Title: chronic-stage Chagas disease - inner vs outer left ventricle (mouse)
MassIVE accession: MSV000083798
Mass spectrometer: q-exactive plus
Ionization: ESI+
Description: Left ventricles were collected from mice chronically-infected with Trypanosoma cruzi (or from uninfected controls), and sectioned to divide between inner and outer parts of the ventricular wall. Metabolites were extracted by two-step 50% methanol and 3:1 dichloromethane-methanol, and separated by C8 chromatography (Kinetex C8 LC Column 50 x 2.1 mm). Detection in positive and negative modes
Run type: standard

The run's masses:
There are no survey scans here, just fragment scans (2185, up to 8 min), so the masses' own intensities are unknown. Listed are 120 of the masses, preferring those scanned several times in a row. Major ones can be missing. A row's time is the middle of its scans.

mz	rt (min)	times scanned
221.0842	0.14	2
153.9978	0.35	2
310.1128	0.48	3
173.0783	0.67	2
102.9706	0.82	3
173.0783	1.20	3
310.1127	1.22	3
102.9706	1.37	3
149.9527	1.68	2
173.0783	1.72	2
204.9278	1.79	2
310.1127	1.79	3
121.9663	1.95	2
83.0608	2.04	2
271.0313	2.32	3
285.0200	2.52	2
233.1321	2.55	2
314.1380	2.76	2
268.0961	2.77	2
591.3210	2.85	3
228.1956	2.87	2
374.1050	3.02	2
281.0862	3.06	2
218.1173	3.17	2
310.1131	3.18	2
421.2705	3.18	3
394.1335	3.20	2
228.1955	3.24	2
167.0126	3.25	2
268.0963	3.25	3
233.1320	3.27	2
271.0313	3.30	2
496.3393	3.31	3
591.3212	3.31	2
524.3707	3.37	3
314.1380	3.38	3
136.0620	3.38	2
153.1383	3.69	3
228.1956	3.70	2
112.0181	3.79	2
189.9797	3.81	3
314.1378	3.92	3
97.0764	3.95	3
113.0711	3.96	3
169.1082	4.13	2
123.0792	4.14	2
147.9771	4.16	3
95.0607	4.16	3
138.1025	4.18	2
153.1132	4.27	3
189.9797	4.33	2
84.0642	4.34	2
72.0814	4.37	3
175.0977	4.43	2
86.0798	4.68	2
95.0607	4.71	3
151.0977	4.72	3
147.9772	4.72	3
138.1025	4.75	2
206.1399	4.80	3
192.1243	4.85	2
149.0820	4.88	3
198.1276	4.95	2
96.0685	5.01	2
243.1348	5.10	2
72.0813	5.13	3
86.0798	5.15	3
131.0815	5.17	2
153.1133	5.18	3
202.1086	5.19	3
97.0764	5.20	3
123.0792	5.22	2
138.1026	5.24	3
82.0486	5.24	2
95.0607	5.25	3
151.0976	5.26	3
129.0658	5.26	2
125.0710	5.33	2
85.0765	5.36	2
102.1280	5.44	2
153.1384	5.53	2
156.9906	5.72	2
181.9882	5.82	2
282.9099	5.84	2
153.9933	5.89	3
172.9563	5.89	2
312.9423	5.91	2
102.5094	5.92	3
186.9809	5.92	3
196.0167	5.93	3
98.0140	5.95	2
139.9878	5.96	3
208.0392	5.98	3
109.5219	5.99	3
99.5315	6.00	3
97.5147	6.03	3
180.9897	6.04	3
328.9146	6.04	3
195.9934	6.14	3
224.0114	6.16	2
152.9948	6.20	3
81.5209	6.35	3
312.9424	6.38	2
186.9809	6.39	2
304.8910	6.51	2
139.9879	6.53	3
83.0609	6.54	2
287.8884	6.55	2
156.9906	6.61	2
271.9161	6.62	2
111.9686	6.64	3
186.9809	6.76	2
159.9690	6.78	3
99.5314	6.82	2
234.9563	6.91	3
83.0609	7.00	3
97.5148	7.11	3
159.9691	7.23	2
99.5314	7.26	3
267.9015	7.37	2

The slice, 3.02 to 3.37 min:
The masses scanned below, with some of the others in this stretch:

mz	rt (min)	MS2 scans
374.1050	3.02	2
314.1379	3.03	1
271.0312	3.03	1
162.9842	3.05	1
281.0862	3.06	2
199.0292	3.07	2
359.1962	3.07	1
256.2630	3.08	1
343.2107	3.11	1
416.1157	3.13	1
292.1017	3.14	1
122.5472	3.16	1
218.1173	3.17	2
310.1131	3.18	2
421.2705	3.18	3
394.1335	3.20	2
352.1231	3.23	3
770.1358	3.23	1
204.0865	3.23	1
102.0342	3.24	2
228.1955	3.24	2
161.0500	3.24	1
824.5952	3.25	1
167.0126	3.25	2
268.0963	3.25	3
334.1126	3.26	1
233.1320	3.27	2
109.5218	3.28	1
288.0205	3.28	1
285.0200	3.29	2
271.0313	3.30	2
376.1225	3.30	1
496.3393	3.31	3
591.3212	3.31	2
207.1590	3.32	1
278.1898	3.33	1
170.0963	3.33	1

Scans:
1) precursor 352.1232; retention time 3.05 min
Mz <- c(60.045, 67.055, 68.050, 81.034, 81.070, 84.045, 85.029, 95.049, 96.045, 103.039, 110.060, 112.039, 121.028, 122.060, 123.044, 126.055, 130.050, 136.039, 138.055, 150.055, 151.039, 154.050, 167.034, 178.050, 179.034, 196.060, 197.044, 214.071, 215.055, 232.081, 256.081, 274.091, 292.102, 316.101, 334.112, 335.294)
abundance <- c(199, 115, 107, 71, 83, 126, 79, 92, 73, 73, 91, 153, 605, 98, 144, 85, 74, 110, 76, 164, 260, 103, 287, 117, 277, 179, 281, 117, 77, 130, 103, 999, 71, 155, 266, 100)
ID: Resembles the [M+H]+ spectrum of Aceneuramic acid (CC(=O)NC(C(O)CC(=O)C(=O)O)C(O)C(O)C(O)CO, m/z 310.1133); the precursor differs by +C2H2O. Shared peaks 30, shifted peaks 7. That gives C13H21NO10 ([M+H]+). Probably an acetyl group added; the site is not known. The scaffold is a hypothesis.
Peaks:
60.045 C2H6NO+
67.055 C5H7+
68.050 C4H6N+
81.034 C5H5O+
84.045 C4H6NO+
85.029 C4H5O2+
95.049 C6H7O+
96.045 C5H6NO+
103.039 C4H7O3+
110.060 C6H8NO+
112.039 C5H6NO2+
121.028 C7H5O2+
122.060 C7H8NO+
123.044 C7H7O2+
126.055 C6H8NO2+
130.050 C5H8NO3+
136.039 C7H6NO2+
138.055 C7H8NO2+
150.055 C8H8NO2+
151.039 C8H7O3+
154.050 C7H8NO3+ (loss of C6H14O7)
167.034 C8H7O4+
178.050 C9H8NO3+
179.034 C9H7O4+
214.071 C9H12NO5+ (loss of C4H10O5)
215.055 C9H11O6+ (loss of C4H11NO4)
232.081 C9H14NO6+ (loss of C4H8O4)
256.081 C11H14NO6+
274.091 C11H16NO7+ (loss of C2H6O3)
292.102 C11H18NO8+ (loss of C2H4O2)

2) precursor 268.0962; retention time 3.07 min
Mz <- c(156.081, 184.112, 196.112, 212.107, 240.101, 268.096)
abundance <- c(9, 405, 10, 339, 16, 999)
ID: Composition C16H14NO3+; not identified further. Confidence 0.96. Class: Coumarins and derivatives. Possibly formed in the source.
Peaks:
184.112 C13H14N+ (loss of C3O3)
212.107 C14H14NO+ (loss of C2O2)
268.096 precursor

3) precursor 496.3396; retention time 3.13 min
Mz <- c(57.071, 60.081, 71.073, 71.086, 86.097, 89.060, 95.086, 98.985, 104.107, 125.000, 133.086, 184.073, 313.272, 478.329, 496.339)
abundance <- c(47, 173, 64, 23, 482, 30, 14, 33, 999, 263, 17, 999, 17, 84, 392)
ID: [M+H]+ of LPC 16:0, C24H50NO7P (rule-based lipid annotation).
Peaks:
57.071 C4H9+
60.081 C3H10N+
86.097 C5H12N+
104.107 C5H14NO+
125.000 C2H6O4P+
184.073 C5H15NO4P+
478.329 C24H49NO6P+ (loss of H2O)
496.339 precursor

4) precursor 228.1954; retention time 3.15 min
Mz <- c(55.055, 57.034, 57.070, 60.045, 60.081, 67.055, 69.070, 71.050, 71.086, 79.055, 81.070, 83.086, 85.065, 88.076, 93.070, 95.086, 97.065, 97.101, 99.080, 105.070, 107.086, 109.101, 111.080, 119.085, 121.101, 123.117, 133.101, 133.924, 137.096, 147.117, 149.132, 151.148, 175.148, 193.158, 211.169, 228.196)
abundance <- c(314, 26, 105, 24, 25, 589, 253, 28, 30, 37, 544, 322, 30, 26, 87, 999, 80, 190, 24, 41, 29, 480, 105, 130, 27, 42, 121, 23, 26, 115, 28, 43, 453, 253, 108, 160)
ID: Composition C13H26NO2+; not identified further. Confidence 1.00.
Peaks:
55.055 C4H7+ (loss of C9H19NO2)
57.070 C4H9+ (loss of C9H17NO2)
67.055 C5H7+ (loss of C8H19NO2)
69.070 C5H9+ (loss of C8H17NO2)
81.070 C6H9+ (loss of C7H17NO2)
83.086 C6H11+ (loss of C7H15NO2)
93.070 C7H9+
95.086 C7H11+ (loss of C6H15NO2)
97.065 C6H9O+ (loss of C7H17NO)
97.101 C7H13+ (loss of C6H13NO2)
105.070 C8H9+
109.101 C8H13+ (loss of C5H13NO2)
111.080 C7H11O+ (loss of C6H15NO)
119.085 C9H11+
123.117 C9H15+ (loss of C4H11NO2)
133.101 C10H13+
147.117 C11H15+
151.148 C11H19+ (loss of C2H7NO2)
175.148 C13H19+ (loss of 2 H2O + NH3)
193.158 C13H21O+ (loss of H2O + NH3)
211.169 C13H23O2+ (loss of NH3)
228.196 precursor

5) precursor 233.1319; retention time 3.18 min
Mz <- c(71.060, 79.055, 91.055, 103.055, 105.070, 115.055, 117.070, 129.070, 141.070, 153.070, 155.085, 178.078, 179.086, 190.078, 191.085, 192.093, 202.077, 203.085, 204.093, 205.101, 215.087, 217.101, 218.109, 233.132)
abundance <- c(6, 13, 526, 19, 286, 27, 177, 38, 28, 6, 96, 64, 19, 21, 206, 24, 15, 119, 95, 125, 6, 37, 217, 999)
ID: Composition C18H17+; not identified further. Confidence 1.00.
Peaks:
91.055 C7H7+ (loss of C11H10)
105.070 C8H9+ (loss of C10H8)
115.055 C9H7+ (loss of C9H10)
117.070 C9H9+ (loss of C9H8)
129.070 C10H9+ (loss of C8H8)
141.070 C11H9+ (loss of C7H8)
155.085 C12H11+ (loss of C6H6)
178.078 C14H10+•
191.085 C15H11+ (loss of C3H6)
203.085 C16H11+ (loss of C2H6)
204.093 C16H12+•
205.101 C16H13+ (loss of C2H4)
217.101 C17H13+ (loss of CH4)
218.109 C17H14+•
233.132 precursor

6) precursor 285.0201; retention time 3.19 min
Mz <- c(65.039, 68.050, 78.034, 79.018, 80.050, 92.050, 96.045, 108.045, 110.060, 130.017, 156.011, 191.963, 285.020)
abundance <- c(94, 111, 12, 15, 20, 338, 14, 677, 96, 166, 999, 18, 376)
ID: Putatively Sulfachloropyridazine (C10H9ClN4O2S, [M+H]+): c1cc(Cl)nnc1NS(=O)(=O)c1ccc(N)cc1. Compound class: Benzenoids > Benzene and substituted derivatives.
Peaks:
65.039 C5H5+
68.050 C4H6N+
78.034 C5H4N+
79.018 C5H3O+
80.050 C5H6N+
92.050 C6H6N+ from *c1ccc(N)cc1
96.045 C5H6NO+ (loss of C5H4ClN3OS)
108.045 C6H6NO+ (loss of C4H4ClN3OS)
110.060 C6H8NO+ (loss of C4H2ClN3OS)
130.017 C4H5ClN3+ from *Nc1ccc(Cl)nn1
156.011 C6H6NO2S+ from *S(=O)(=O)c1ccc(N)cc1
285.020 precursor

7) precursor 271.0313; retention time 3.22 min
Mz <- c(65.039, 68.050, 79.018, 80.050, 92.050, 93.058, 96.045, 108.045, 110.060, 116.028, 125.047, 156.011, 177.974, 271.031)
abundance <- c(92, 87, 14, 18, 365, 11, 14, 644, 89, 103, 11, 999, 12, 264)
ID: sulfamethizole, C9H10N4O2S2, [M+H]+, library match (level 2). SMILES Cc1nnc(NS(=O)(=O)c2ccc(N)cc2)s1. (Benzenoids / Benzene and substituted derivatives).
Peaks:
65.039 C5H5+
68.050 C4H6N+
92.050 C6H6N+ from *c1ccc(N)cc1
108.045 C6H6NO+ (loss of C3H5N3OS2)
110.060 C6H8NO+ (loss of C3H3N3OS2)
116.028 C3H6N3S+ (loss of C6H5NO2S)
156.011 C6H6NO2S+ from *S(=O)(=O)c1ccc(N)cc1
177.974 C3H4N3O2S2+ (loss of C6H7N)
271.031 precursor

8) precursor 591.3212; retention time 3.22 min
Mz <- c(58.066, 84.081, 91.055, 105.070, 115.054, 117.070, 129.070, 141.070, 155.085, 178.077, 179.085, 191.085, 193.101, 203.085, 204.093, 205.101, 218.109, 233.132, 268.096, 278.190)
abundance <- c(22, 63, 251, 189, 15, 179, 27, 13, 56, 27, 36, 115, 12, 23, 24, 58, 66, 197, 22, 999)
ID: Tentative composition C38H43N2O4+. Confidence 0.71.
Peaks:
84.081 C5H10N+
91.055 C7H7+
105.070 C8H9+
117.070 C9H9+
155.085 C12H11+
191.085 C15H11+
205.101 C16H13+
233.132 C18H17+
278.190 C20H24N+

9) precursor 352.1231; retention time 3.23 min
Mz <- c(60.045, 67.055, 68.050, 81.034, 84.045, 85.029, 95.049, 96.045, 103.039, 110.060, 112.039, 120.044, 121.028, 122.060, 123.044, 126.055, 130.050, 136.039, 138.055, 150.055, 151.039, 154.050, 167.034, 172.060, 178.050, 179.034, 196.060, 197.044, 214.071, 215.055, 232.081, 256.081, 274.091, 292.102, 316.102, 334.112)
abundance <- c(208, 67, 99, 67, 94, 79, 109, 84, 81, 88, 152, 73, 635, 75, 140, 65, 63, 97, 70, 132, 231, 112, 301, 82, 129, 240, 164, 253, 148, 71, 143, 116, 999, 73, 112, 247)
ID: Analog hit: Aceneuramic acid | CC(=O)NC(C(O)CC(=O)C(=O)O)C(O)C(O)C(O)CO | [M+H]+ | delta +42.0106 | +C2H2O. (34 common, 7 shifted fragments) So [M+H]+ of C13H21NO10. Most simply an acetyl group added, position undetermined.
Peaks:
60.045 C2H6NO+
67.055 C5H7+
68.050 C4H6N+
81.034 C5H5O+
84.045 C4H6NO+
85.029 C4H5O2+
95.049 C6H7O+
96.045 C5H6NO+
103.039 C4H7O3+
110.060 C6H8NO+
112.039 C5H6NO2+
120.044 C7H6NO+
121.028 C7H5O2+
122.060 C7H8NO+
123.044 C7H7O2+
126.055 C6H8NO2+
130.050 C5H8NO3+
136.039 C7H6NO2+
138.055 C7H8NO2+
150.055 C8H8NO2+
151.039 C8H7O3+
154.050 C7H8NO3+ (loss of C6H14O7)
167.034 C8H7O4+
172.060 C7H10NO4+ (loss of C6H12O6)
178.050 C9H8NO3+
179.034 C9H7O4+
214.071 C9H12NO5+ (loss of C4H10O5)
215.055 C9H11O6+ (loss of C4H11NO4)
232.081 C9H14NO6+ (loss of C4H8O4)
256.081 C11H14NO6+
274.091 C11H16NO7+ (loss of C2H6O3)
292.102 C11H18NO8+ (loss of C2H4O2)
316.102 C13H18NO8+ (loss of 2 H2O)
334.112 C13H20NO9+ (loss of H2O)

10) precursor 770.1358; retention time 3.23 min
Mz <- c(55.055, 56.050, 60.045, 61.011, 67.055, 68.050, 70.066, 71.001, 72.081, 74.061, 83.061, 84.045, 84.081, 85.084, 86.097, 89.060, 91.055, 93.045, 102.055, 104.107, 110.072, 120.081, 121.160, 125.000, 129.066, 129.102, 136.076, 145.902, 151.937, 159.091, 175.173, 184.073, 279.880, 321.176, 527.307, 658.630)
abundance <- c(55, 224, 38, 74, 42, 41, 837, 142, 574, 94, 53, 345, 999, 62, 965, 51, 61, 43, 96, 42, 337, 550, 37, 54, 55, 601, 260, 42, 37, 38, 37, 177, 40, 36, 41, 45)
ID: Low-mass fragments fit 129.066 C5H9N2O2+, 120.081 C8H10N+, 110.072 C5H8N3+, 102.055 C4H8NO2+, 91.055 C7H7+, 89.060 C4H9O2+, 86.097 C5H12N+, 84.081 C5H10N+, 84.045 C4H6NO+, 83.061 C4H7N2+, 74.061 C3H8NO+, 72.081 C4H10N+, 70.066 C4H8N+, 56.050 C3H6N+, 55.055 C4H7+. Commonly read as 120.081 (phenylalanine immonium), 110.072 (histidine immonium), 84.081 (lysine or pipecolate immonium), though other structures fit. No confident formula. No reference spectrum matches.

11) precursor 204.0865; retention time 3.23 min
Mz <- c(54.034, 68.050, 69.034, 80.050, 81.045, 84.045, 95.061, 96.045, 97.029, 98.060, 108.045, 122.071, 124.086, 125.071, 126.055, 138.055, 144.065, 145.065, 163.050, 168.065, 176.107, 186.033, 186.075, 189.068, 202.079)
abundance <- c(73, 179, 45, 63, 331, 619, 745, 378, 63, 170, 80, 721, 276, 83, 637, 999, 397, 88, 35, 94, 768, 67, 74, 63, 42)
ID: Mass differences fit C2H4O2 to 144.065. Low-mass fragments fit 126.055 C6H8NO2+, 124.086 C6H10N3+, 122.071 C6H8N3+, 97.029 C5H5O2+, 96.045 C5H6NO+, 95.061 C5H7N2+, 84.045 C4H6NO+, 81.045 C4H5N2+, 80.050 C5H6N+, 68.050 C4H6N+, 54.034 C3H4N+. Commonly read as 84.045 (glutamate or glutamine fragment), though other structures fit. No confident formula. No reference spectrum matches.

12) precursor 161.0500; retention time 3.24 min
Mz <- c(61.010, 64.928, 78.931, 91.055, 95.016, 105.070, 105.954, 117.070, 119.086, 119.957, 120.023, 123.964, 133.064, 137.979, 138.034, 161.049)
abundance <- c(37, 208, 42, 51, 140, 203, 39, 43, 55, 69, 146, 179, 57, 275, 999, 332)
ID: No confident formula. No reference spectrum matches.

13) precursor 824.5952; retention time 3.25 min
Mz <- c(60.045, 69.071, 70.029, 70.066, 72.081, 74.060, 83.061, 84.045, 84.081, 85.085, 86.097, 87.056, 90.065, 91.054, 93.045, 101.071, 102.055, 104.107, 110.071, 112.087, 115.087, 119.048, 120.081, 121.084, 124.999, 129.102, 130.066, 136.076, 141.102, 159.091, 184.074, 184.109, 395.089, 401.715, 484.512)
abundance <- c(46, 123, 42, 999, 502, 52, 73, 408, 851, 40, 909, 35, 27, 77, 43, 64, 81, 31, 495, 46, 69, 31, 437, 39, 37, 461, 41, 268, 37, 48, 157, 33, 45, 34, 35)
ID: Low-mass fragments fit 120.081 C8H10N+, 115.087 C5H11N2O+, 110.071 C5H8N3+, 102.055 C4H8NO2+, 101.071 C4H9N2O+, 91.054 C7H7+, 86.097 C5H12N+, 84.081 C5H10N+, 84.045 C4H6NO+, 83.061 C4H7N2+, 74.060 C3H8NO+, 72.081 C4H10N+, 70.066 C4H8N+, 69.071 C5H9+. Commonly read as 120.081 (phenylalanine immonium), 110.071 (histidine immonium), 84.081 (lysine or pipecolate immonium), though other structures fit. No confident formula. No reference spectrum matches.

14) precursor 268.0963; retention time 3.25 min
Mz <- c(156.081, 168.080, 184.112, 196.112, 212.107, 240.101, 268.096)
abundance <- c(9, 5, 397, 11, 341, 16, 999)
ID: Composition C16H14NO3+; not identified further. Confidence 1.00. Class: Coumarins and derivatives. Possibly formed in the source.
Peaks:
184.112 C13H14N+ (loss of C3O3)
212.107 C14H14NO+ (loss of C2O2)
268.096 precursor

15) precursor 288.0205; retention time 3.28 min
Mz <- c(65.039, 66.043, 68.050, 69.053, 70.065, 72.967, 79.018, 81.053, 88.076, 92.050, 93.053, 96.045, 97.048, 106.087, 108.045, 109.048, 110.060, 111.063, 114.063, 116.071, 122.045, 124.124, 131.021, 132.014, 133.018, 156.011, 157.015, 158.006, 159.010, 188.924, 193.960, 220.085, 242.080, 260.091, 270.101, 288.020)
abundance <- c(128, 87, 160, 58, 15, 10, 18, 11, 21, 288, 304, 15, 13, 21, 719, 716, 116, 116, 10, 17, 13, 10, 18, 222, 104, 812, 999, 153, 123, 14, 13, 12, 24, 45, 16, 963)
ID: Composition C10H11ClN3O3S+; not identified further. Confidence 0.94.
Peaks:
65.039 C5H5+
68.050 C4H6N+
92.050 C6H6N+ (loss of C4H5ClN2O3S)
108.045 C6H6NO+ (loss of C4H5ClN2O2S)
110.060 C6H8NO+ (loss of C4H3ClN2O2S)
156.011 C6H6NO2S+ (loss of C4H5ClN2O)
159.010 C4H5N3O2S+•
288.020 precursor

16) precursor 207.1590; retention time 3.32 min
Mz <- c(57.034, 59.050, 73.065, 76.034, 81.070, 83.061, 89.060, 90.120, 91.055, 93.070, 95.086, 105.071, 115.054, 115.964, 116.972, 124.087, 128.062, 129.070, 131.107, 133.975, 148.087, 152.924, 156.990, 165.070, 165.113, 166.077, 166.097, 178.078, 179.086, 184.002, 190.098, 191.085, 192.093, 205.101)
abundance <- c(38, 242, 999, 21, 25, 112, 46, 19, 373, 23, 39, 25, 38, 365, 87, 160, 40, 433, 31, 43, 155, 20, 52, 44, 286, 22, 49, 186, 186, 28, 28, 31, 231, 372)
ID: Tentative composition C10H23O4+.

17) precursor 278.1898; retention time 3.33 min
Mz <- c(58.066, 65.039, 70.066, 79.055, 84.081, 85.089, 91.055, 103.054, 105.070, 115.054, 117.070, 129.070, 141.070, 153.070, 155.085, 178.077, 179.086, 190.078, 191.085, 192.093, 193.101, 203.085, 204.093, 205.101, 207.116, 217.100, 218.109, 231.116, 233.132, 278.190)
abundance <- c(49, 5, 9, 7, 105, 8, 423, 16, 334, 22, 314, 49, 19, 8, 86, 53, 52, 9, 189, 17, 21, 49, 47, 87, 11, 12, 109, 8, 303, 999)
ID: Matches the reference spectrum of Amitriptyline. Formula C20H23N, ion [M+H]+, structure CN(C)CCC=C1c2ccccc2CCc2ccccc21. Class: Dibenzocycloheptenes.
Peaks:
58.066 C3H8N+ dimethyliminium
84.081 C5H10N+ (loss of C15H14)
91.055 C7H7+ benzyl/tropylium
103.054 C8H7+ (loss of C12H17N)
105.070 C8H9+ (loss of C12H15N)
115.054 C9H7+ (loss of C11H17N)
117.070 C9H9+ (loss of C11H15N)
129.070 C10H9+ (loss of C10H15N)
141.070 C11H9+ (loss of C9H15N)
155.085 C12H11+ (loss of C8H13N)
178.077 C14H10+•
179.086 C14H11+ (loss of C6H13N)
191.085 C15H11+ (loss of C5H13N)
193.101 C15H13+ (loss of C5H11N)
204.093 C16H12+•
205.101 C16H13+ from *C=C1c2ccccc2CCc2ccccc21
207.116 C16H15+ from *C=C1c2ccccc2CCc2ccccc21
218.109 C17H14+•
233.132 C18H17+ (loss of C2H7N)
278.190 precursor

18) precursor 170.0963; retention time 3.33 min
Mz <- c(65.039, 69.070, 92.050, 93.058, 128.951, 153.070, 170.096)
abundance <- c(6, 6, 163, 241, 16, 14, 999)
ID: Composition C12H12N+; not identified further. Confidence 1.00. Class: Benzene and substituted derivatives.
Peaks:
92.050 C6H6N+ (loss of C6H6)
93.058 C6H7N+•
153.070 C12H9+ (loss of NH3)
170.096 precursor

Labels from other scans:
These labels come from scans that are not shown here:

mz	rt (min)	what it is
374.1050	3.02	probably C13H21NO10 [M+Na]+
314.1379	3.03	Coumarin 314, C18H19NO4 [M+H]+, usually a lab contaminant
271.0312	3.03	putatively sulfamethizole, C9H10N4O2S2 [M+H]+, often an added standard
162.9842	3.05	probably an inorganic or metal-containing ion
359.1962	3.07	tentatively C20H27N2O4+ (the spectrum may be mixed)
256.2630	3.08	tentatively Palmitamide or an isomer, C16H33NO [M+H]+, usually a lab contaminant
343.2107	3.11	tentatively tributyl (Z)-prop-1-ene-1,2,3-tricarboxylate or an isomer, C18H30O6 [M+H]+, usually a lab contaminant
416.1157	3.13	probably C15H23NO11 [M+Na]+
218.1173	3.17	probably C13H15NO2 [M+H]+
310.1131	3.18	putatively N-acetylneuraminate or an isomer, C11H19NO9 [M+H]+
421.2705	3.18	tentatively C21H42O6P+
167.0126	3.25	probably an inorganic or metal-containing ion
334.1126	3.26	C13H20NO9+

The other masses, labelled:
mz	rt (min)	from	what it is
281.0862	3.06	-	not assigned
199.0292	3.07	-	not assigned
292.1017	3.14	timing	probably [M+H-H2O]+ of the molecule that gives 310.1131 (putatively N-acetylneuraminate or an isomer)
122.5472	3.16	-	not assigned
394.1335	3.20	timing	probably [M+H]+ of the molecule that gives 416.1157 (C15H23NO11)
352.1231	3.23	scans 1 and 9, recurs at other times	probably C13H21NO10 [M+H]+ (perhaps background, or a peak's tail)
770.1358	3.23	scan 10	not assigned
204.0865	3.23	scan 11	not assigned
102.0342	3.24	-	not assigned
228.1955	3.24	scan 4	C13H26NO2+
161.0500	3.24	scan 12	not assigned
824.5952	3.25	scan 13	not assigned
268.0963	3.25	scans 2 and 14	C16H14NO3+
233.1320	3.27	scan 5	C18H17+
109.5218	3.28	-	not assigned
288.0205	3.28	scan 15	C10H11ClN3O3S+
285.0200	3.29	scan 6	putatively Sulfachloropyridazine, C10H9ClN4O2S [M+H]+, often an added standard
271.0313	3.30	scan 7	putatively sulfamethizole, C9H10N4O2S2 [M+H]+, often an added standard
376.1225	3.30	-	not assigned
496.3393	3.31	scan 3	LPC 16:0, C24H50NO7P [M+H]+
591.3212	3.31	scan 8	tentatively C38H43N2O4+
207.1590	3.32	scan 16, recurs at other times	tentatively C10H23O4+ (perhaps background, or a peak's tail)
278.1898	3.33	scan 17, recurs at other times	putatively Amitriptyline, C20H23N [M+H]+ (perhaps background, or a peak's tail)
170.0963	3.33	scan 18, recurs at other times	C12H12N+ (perhaps background, or a peak's tail)

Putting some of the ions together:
- At 3.13 min, 2 masses probably come from one molecule, C15H23NO11: 416.1157 [M+Na]+ and 394.1335 [M+H]+.
- At 3.18 min, 2 masses probably come from one molecule, putatively N-acetylneuraminate or an isomer (C11H19NO9): 310.1131 [M+H]+ and 292.1017 [M+H-H2O]+.